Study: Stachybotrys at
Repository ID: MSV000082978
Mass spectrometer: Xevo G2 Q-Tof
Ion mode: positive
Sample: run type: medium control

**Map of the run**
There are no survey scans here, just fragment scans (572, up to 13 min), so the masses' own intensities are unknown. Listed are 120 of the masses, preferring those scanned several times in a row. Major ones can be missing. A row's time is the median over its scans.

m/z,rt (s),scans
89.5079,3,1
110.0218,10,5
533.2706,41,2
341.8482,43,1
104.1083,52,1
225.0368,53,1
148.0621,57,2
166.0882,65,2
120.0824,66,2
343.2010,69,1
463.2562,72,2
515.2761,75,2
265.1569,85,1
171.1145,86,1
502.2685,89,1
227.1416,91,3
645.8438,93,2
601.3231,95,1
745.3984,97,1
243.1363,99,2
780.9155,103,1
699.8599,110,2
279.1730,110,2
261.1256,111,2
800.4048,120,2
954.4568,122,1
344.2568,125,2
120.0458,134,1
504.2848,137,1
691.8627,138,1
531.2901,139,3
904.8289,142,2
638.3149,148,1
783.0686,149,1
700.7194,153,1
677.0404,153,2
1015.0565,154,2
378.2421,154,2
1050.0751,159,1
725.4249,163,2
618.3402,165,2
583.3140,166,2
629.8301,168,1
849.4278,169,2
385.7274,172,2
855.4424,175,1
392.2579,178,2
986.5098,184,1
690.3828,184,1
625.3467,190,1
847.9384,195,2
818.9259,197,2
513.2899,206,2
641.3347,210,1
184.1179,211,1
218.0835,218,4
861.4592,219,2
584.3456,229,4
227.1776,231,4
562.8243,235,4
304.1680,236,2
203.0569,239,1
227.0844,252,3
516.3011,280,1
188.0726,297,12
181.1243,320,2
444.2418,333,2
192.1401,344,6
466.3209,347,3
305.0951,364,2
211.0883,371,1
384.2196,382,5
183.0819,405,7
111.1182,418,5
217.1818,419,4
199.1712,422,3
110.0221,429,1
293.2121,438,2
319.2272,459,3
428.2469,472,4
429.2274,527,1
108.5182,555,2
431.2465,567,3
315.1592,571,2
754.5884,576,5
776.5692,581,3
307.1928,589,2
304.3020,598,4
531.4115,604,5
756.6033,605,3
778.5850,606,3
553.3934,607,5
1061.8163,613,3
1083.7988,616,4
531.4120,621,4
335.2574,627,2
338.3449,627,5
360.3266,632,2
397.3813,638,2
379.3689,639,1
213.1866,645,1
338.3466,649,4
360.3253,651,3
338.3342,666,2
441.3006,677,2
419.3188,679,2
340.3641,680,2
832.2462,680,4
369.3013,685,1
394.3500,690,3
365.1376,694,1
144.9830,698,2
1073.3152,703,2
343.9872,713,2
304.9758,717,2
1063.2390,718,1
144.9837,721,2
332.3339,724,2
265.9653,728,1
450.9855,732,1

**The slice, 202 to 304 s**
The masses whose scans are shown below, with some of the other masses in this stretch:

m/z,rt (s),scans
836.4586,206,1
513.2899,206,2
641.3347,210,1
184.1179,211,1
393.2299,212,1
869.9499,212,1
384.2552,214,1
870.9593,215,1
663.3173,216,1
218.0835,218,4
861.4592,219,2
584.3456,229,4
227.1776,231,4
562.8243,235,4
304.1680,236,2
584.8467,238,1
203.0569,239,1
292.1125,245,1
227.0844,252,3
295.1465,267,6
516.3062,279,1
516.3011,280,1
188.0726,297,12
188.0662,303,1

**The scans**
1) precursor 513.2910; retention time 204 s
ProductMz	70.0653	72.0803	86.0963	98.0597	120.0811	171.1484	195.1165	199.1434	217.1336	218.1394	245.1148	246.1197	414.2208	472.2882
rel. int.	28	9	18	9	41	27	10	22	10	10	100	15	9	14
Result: By mass alone: 120.0811 C8H10N+, 86.0963 C5H12N+, 72.0803 C4H10N+, 70.0653 C4H8N+. Often a marker: 120.0811 (phenylalanine immonium), 86.0963 (leucine or isoleucine immonium), 70.0653 (proline immonium); isomers are possible.

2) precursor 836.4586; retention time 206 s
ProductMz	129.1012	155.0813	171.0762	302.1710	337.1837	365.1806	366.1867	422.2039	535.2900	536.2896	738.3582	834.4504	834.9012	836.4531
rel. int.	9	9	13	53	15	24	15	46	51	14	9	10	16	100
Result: Not annotated.

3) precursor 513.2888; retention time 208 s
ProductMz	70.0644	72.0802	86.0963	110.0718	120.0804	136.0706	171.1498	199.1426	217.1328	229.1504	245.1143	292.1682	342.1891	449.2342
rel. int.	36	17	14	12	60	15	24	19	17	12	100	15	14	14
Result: By mass alone: 120.0804 C8H10N+, 86.0963 C5H12N+, 72.0802 C4H10N+, 70.0644 C4H8N+. Often a marker: 120.0804 (phenylalanine immonium), 70.0644 (proline immonium); isomers are possible.

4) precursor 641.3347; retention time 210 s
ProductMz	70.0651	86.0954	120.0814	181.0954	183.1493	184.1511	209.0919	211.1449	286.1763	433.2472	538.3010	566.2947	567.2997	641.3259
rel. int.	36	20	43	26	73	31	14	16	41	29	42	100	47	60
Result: Neutral losses: C2H5NO2 to 566.2947. By mass alone: 120.0814 C8H10N+, 86.0954 C5H12N+, 70.0651 C4H8N+. Often a marker: 120.0814 (phenylalanine immonium), 86.0954 (leucine or isoleucine immonium), 70.0651 (proline immonium); isomers are possible.

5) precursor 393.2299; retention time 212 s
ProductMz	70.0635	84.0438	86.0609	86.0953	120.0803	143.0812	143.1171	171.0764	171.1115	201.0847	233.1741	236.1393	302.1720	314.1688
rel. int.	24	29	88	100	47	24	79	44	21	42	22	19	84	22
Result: By mass alone: 120.0803 C8H10N+, 86.0953 C5H12N+, 84.0438 C4H6NO+. Often a marker: 120.0803 (phenylalanine immonium), 86.0953 (leucine or isoleucine immonium), 84.0438 (glutamate or glutamine fragment); isomers are possible.

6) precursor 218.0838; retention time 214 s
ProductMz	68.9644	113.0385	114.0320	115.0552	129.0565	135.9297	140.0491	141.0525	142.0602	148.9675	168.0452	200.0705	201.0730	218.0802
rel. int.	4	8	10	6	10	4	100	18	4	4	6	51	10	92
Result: Ion C12H12NO3+, likely [M+H]+ of C12H11NO3; structure open. A better scan would help confirm this.
Fragment ions: 113.0385: C9H5+ | 129.0565: C9H7N+• | 140.0491: C10H6N+ | 200.0705: C12H10NO2+ | 218.0802: C12H12NO3+ (precursor)

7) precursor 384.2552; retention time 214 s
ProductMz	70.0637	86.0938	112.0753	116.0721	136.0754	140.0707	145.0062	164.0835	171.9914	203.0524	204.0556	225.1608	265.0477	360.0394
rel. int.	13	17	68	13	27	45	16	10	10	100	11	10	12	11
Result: By mass alone: 140.0707 C7H10NO2+, 70.0637 C4H8N+.

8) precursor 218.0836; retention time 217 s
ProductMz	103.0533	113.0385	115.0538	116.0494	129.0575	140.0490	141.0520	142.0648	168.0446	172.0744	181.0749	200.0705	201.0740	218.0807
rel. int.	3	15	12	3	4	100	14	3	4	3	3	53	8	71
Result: Ion C12H12NO3+, likely [M+H]+ of C12H11NO3; structure open.
Fragment ions: 113.0385: C9H5+ | 115.0538: C9H7+ | 140.0490: C10H6N+ | 168.0446: C11H6NO+ | 200.0705: C12H10NO2+ | 218.0807: C12H12NO3+ (precursor)

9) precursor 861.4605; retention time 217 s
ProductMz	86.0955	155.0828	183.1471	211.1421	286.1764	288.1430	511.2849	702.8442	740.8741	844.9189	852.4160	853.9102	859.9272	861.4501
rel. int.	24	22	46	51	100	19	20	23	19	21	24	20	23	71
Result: Ion formula probably C44H61N8O10+.
Fragment ions: 86.0955: C5H12N+ | 861.4501: C44H61N8O10+ (precursor)
Possible structures for C44H60N8O10 [M+H]+ (probability): CC(C)CC1NC(=O)C2CCCN2C(=O)C(C(C)O)NC(=O)C2CCCN2C(=O)C(C(C)O)NC(=O)CNC(=O)C(Cc2ccccc2)NC(=O)C(Cc2ccccc2)NC1=O: 0.32 | Pseudostellarin H, CCC(C)C1NC(=O)C2CCCN2C(=O)C(C(C)O)NC(=O)C2CCCN2C(=O)C(C(C)O)NC(=O)CNC(=O)C(Cc2ccccc2)NC(=O)C(Cc2ccccc2)NC1=O: 0.04 | something else: 0.64

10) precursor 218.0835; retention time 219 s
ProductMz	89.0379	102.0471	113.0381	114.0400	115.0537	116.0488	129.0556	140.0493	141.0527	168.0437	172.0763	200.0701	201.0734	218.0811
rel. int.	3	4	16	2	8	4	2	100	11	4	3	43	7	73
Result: Ion C12H12NO3+, likely [M+H]+ of C12H11NO3; structure open.
Fragment ions: 113.0381: C9H5+ | 115.0537: C9H7+ | 140.0493: C10H6N+ | 200.0701: C12H10NO2+ | 218.0811: C12H12NO3+ (precursor)

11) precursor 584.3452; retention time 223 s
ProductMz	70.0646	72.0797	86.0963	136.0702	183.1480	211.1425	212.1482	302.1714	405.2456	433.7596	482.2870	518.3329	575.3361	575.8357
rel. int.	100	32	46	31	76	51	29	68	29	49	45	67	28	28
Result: By mass alone: 86.0963 C5H12N+, 72.0797 C4H10N+, 70.0646 C4H8N+. Often a marker: 86.0963 (leucine or isoleucine immonium), 70.0646 (proline immonium); isomers are possible.

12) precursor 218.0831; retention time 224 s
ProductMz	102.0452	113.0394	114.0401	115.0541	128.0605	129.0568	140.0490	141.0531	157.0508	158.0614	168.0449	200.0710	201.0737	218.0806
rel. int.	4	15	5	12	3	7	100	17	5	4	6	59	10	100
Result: Ion C12H12NO3+, likely [M+H]+ of C12H11NO3; structure open.
Fragment ions: 115.0541: C9H7+ | 140.0490: C10H6N+ | 168.0449: C11H6NO+ | 200.0710: C12H10NO2+ | 218.0806: C12H12NO3+ (precursor)

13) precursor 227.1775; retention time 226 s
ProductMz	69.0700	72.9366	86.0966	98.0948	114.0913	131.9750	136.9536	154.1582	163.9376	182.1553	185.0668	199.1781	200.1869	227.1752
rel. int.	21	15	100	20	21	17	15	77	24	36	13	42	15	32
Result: The ion is C12H23N2O2+.

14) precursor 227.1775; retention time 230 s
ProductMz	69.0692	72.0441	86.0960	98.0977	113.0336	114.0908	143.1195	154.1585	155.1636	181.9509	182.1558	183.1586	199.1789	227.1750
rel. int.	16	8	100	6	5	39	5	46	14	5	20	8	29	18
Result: Ion C12H23N2O2+, likely [M+H]+ of C12H22N2O2; structure open. Class: Carboxylic acids and derivatives.
Fragment ions: 69.0692: C5H9+ | 72.0441: C3H6NO+ | 86.0960: C5H12N+ | 113.0336: C4H5N2O2+ | 114.0908: C6H12NO+ | 154.1585: C10H20N+ | 199.1789: C11H23N2O+ | 227.1750: C12H23N2O2+ (precursor)
Possible structures for C12H22N2O2 [M+H]+ (probability): Cyclo(L-leucyl-leucyl), CC(C)CC1NC(=O)C(CC(C)C)NC1=O: 0.51 | Cyclo-(Leu-Ile), CCC(C)C1N=C(O)C(CC(C)C)N=C1O: 0.04 | something else: 0.45

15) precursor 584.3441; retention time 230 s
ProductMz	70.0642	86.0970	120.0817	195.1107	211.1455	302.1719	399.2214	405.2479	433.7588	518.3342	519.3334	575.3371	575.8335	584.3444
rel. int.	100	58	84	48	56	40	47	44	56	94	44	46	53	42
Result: By mass alone: 86.0970 C5H12N+, 70.0642 C4H8N+. Often a marker: 86.0970 (leucine or isoleucine immonium), 70.0642 (proline immonium); isomers are possible.

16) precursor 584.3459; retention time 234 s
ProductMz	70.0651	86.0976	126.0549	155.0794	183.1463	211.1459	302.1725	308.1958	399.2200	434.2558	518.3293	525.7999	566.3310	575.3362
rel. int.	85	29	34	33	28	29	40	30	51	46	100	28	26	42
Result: Ion formula probably C26H46N7O8+. The call may need more than this one scan.
Fragment ions: 70.0651: C4H8N+ | 126.0549: C6H8NO2+ | 155.0794: C5H9N5O+• | 211.1459: C16H19+ | 308.1958: C16H26N3O3+ | 434.2558: C25H32N5O2+ | 518.3293: C22H44N7O7+ | 566.3310: C26H44N7O7+

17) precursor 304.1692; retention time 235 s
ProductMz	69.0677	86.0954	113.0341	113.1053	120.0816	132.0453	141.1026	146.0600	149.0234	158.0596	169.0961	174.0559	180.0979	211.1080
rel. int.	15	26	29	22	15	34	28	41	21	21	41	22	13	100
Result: Ion C16H22N3O3+, likely [M+H]+ of C16H21N3O3; structure open. Class: Carboxylic acids and derivatives. A better scan would help confirm this.
Fragment ions: 86.0954: C5H12N+ | 113.0341: C4H5N2O2+ | 141.1026: C7H13N2O+ | 146.0600: C9H8NO+ | 149.0234: C8H5O3+ | 158.0596: C10H8NO+ | 169.0961: C8H13N2O2+ | 211.1080: C10H15N2O3+
Possible structures for C16H21N3O3 [M+H]+ (probability): CC(C)CC1NC(=O)C(CC(=O)Nc2ccccc2)NC1=O (in silico): 0.13 | something else: 0.87

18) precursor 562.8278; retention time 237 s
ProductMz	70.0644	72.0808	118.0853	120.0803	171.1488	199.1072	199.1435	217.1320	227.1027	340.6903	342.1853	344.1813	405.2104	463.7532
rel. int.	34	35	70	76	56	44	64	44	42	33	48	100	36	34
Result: By mass alone: 120.0803 C8H10N+, 118.0853 C5H12NO2+, 72.0808 C4H10N+, 70.0644 C4H8N+. Often a marker: 120.0803 (phenylalanine immonium), 70.0644 (proline immonium); isomers are possible.

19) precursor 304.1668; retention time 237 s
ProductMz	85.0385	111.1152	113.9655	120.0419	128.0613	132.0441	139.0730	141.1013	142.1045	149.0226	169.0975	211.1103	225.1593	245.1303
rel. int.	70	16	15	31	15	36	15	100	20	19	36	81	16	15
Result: Ion formula probably C16H22N3O3+. A better scan would help confirm this.
Fragment ions: 85.0385: C3H5N2O+ | 128.0613: C10H8+• | 132.0441: C8H6NO+ | 139.0730: C6H9N3O+• | 141.1013: C7H13N2O+ | 149.0226: C8H5O3+ | 169.0975: C8H13N2O2+ | 211.1103: C15H15O+

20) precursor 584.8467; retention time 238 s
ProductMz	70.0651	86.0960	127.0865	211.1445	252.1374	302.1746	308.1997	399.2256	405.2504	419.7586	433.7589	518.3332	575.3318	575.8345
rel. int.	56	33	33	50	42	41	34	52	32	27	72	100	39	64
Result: By mass alone: 127.0865 C6H11N2O+, 86.0960 C5H12N+, 70.0651 C4H8N+. Often a marker: 86.0960 (leucine or isoleucine immonium), 70.0651 (proline immonium); isomers are possible.

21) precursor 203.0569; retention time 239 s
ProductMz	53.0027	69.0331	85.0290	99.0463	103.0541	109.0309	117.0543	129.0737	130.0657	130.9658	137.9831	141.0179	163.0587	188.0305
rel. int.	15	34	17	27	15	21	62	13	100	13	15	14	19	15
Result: Neutral losses: C3H2O3 to 117.0543. By mass alone: 130.0657 C9H8N+, 85.0290 C4H5O2+. Often a marker: 130.0657 (indole methylene); isomers are possible.

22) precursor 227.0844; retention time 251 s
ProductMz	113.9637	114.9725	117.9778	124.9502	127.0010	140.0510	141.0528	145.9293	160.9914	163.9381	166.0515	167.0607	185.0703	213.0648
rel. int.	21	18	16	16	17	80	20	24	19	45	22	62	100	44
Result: Ion C13H11N2O2+, likely [M+H]+ of C13H10N2O2; structure open. Some main peaks are unassigned, so the spectrum may be mixed.

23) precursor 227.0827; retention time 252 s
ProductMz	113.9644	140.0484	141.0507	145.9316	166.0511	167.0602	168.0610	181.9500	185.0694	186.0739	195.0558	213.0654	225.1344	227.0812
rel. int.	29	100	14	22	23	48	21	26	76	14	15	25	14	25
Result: Ion C13H11N2O2+, likely [M+H]+ of C13H10N2O2; structure open.
Fragment ions: 140.0484: C10H6N+ | 166.0511: C11H6N2+• | 167.0602: C11H7N2+ | 185.0694: C11H9N2O+ | 195.0558: C12H7N2O+ | 213.0654: C12H9N2O2+ | 227.0812: C13H11N2O2+ (precursor)
Possible structures for C13H10N2O2 [M+H]+ (probability): methyl 9H-pyrido[3,4-b]indole-3-carboxylate, COC(=O)c1cc2c(cn1)[nH]c1ccccc12: 0.34 | COC(=O)c1nccc2c1[nH]c1ccccc12: 0.08 | something else: 0.58

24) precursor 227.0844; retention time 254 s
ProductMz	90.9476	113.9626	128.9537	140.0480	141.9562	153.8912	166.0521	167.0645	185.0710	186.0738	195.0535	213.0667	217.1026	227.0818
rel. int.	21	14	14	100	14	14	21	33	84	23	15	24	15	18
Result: Ion C13H11N2O2+, likely [M+H]+ of C13H10N2O2; structure open.

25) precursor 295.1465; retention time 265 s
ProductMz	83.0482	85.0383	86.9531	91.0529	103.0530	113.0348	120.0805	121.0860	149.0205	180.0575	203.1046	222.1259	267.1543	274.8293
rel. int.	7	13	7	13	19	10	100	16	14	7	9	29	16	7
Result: Ion C18H19N2O2+, likely [M+H]+ of C18H18N2O2; structure open.
Fragment ions: 83.0482: C5H7O+ | 85.0383: C3H5N2O+ | 91.0529: C7H7+ | 103.0530: C8H7+ | 113.0348: C4H5N2O2+ | 120.0805: C8H10N+ | 203.1046: C13H15O2+ | 222.1259: C16H16N+

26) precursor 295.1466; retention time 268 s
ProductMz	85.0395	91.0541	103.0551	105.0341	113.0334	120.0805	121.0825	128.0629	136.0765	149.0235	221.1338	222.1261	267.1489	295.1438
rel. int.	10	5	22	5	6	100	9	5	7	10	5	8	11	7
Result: Ion C18H19N2O2+, likely [M+H]+ of C18H18N2O2; structure open. A better scan would help confirm this.
Fragment ions: 85.0395: C3H5N2O+ | 91.0541: C7H7+ | 105.0341: C7H5O+ | 113.0334: C4H5N2O2+ | 120.0805: C8H10N+ | 222.1261: C16H16N+ | 267.1489: C17H19N2O+ | 295.1438: C18H19N2O2+ (precursor)

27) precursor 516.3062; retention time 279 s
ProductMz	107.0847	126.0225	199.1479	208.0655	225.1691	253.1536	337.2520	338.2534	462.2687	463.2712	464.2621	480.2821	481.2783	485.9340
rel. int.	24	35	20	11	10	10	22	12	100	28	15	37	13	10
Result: Ion formula probably C26H46NO7S+. A better scan would help confirm this.
Fragment ions: 107.0847: C8H11+ | 126.0225: C2H8NO3S+ | 199.1479: C15H19+ | 337.2520: C24H33O+ | 338.2534: C16H36NO6+ | 462.2687: C26H40NO4S+

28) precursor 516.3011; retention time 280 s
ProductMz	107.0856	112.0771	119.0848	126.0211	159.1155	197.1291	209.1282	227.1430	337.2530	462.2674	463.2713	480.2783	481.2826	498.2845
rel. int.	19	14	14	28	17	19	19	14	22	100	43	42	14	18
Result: Ion formula probably C26H46NO7S+. Class: Steroids and steroid derivatives.
Fragment ions: 107.0856: C8H11+ | 119.0848: C9H11+ | 126.0211: C2H8NO3S+ | 159.1155: C12H15+ | 227.1430: C16H19O+ | 462.2674: C26H40NO4S+ | 480.2783: C26H42NO5S+ | 498.2845: C26H44NO6S+

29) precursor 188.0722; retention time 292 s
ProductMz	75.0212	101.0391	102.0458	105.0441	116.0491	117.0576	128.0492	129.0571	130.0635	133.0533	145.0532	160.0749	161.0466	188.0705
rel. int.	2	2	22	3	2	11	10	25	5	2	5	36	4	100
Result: The ion is C11H10NO2+. Class: Quinolines and derivatives.
Fragment ions: 101.0391: C8H5+ | 102.0458: C8H6+• | 116.0491: C8H6N+ | 117.0576: C8H7N+• | 128.0492: C9H6N+ | 129.0571: C9H7N+• | 130.0635: C9H8N+ | 160.0749: C10H10NO+ | 161.0466: C9H7NO2+• | 188.0705: C11H10NO2+ (precursor)

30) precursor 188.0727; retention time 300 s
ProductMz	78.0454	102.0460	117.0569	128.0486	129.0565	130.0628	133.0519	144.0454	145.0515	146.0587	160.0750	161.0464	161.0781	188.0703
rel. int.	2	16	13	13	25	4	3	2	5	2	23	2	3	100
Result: The ion is C11H10NO2+. Class: Quinolines and derivatives.
Fragment ions: 102.0460: C8H6+• | 117.0569: C8H7N+• | 128.0486: C9H6N+ | 129.0565: C9H7N+• | 133.0519: C8H7NO+• | 145.0515: C9H7NO+• | 146.0587: C9H8NO+ | 160.0750: C10H10NO+ | 188.0703: C11H10NO2+ (precursor)

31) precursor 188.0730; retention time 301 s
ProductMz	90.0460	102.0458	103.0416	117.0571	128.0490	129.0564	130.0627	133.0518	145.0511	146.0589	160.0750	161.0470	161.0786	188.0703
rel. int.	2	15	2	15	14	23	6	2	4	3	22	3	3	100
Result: The ion is C11H10NO2+. Class: Quinolines and derivatives.
Fragment ions: 90.0460: C7H6+• | 102.0458: C8H6+• | 117.0571: C8H7N+• | 128.0490: C9H6N+ | 129.0564: C9H7N+• | 145.0511: C9H7NO+• | 146.0589: C9H8NO+ | 160.0750: C10H10NO+ | 161.0470: C9H7NO2+• | 188.0703: C11H10NO2+ (precursor)

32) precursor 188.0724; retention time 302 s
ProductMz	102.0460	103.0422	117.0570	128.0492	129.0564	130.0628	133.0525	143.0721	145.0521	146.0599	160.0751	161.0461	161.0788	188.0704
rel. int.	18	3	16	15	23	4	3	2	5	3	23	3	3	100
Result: The ion is C11H10NO2+. Class: Quinolines and derivatives.
Fragment ions: 102.0460: C8H6+• | 103.0422: C7H5N+• | 117.0570: C8H7N+• | 128.0492: C9H6N+ | 129.0564: C9H7N+• | 133.0525: C8H7NO+• | 145.0521: C9H7NO+• | 146.0599: C9H8NO+ | 160.0751: C10H10NO+ | 161.0461: C9H7NO2+• | 188.0704: C11H10NO2+ (precursor)

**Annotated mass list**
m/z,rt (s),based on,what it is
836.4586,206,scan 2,unassigned
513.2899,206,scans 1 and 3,unassigned
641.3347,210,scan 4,unassigned
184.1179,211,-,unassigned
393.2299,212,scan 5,unassigned
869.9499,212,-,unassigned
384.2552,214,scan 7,unassigned
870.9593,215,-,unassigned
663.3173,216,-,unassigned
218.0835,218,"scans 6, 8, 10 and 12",probably C12H11NO3 [M+H]+
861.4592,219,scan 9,tentatively C44H61N8O10+
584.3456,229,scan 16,tentatively C26H46N7O8+
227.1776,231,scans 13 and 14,probably C12H22N2O2 [M+H]+
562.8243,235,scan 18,unassigned
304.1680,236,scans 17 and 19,probably C16H21N3O3 [M+H]+
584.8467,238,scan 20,unassigned
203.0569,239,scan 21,unassigned
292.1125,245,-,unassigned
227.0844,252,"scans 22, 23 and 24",probably C13H10N2O2 [M+H]+ (the spectrum may be mixed)
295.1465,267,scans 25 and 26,probably C18H18N2O2 [M+H]+
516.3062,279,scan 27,tentatively C26H46NO7S+
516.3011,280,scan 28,tentatively C26H46NO7S+
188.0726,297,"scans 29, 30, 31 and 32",C11H10NO2+
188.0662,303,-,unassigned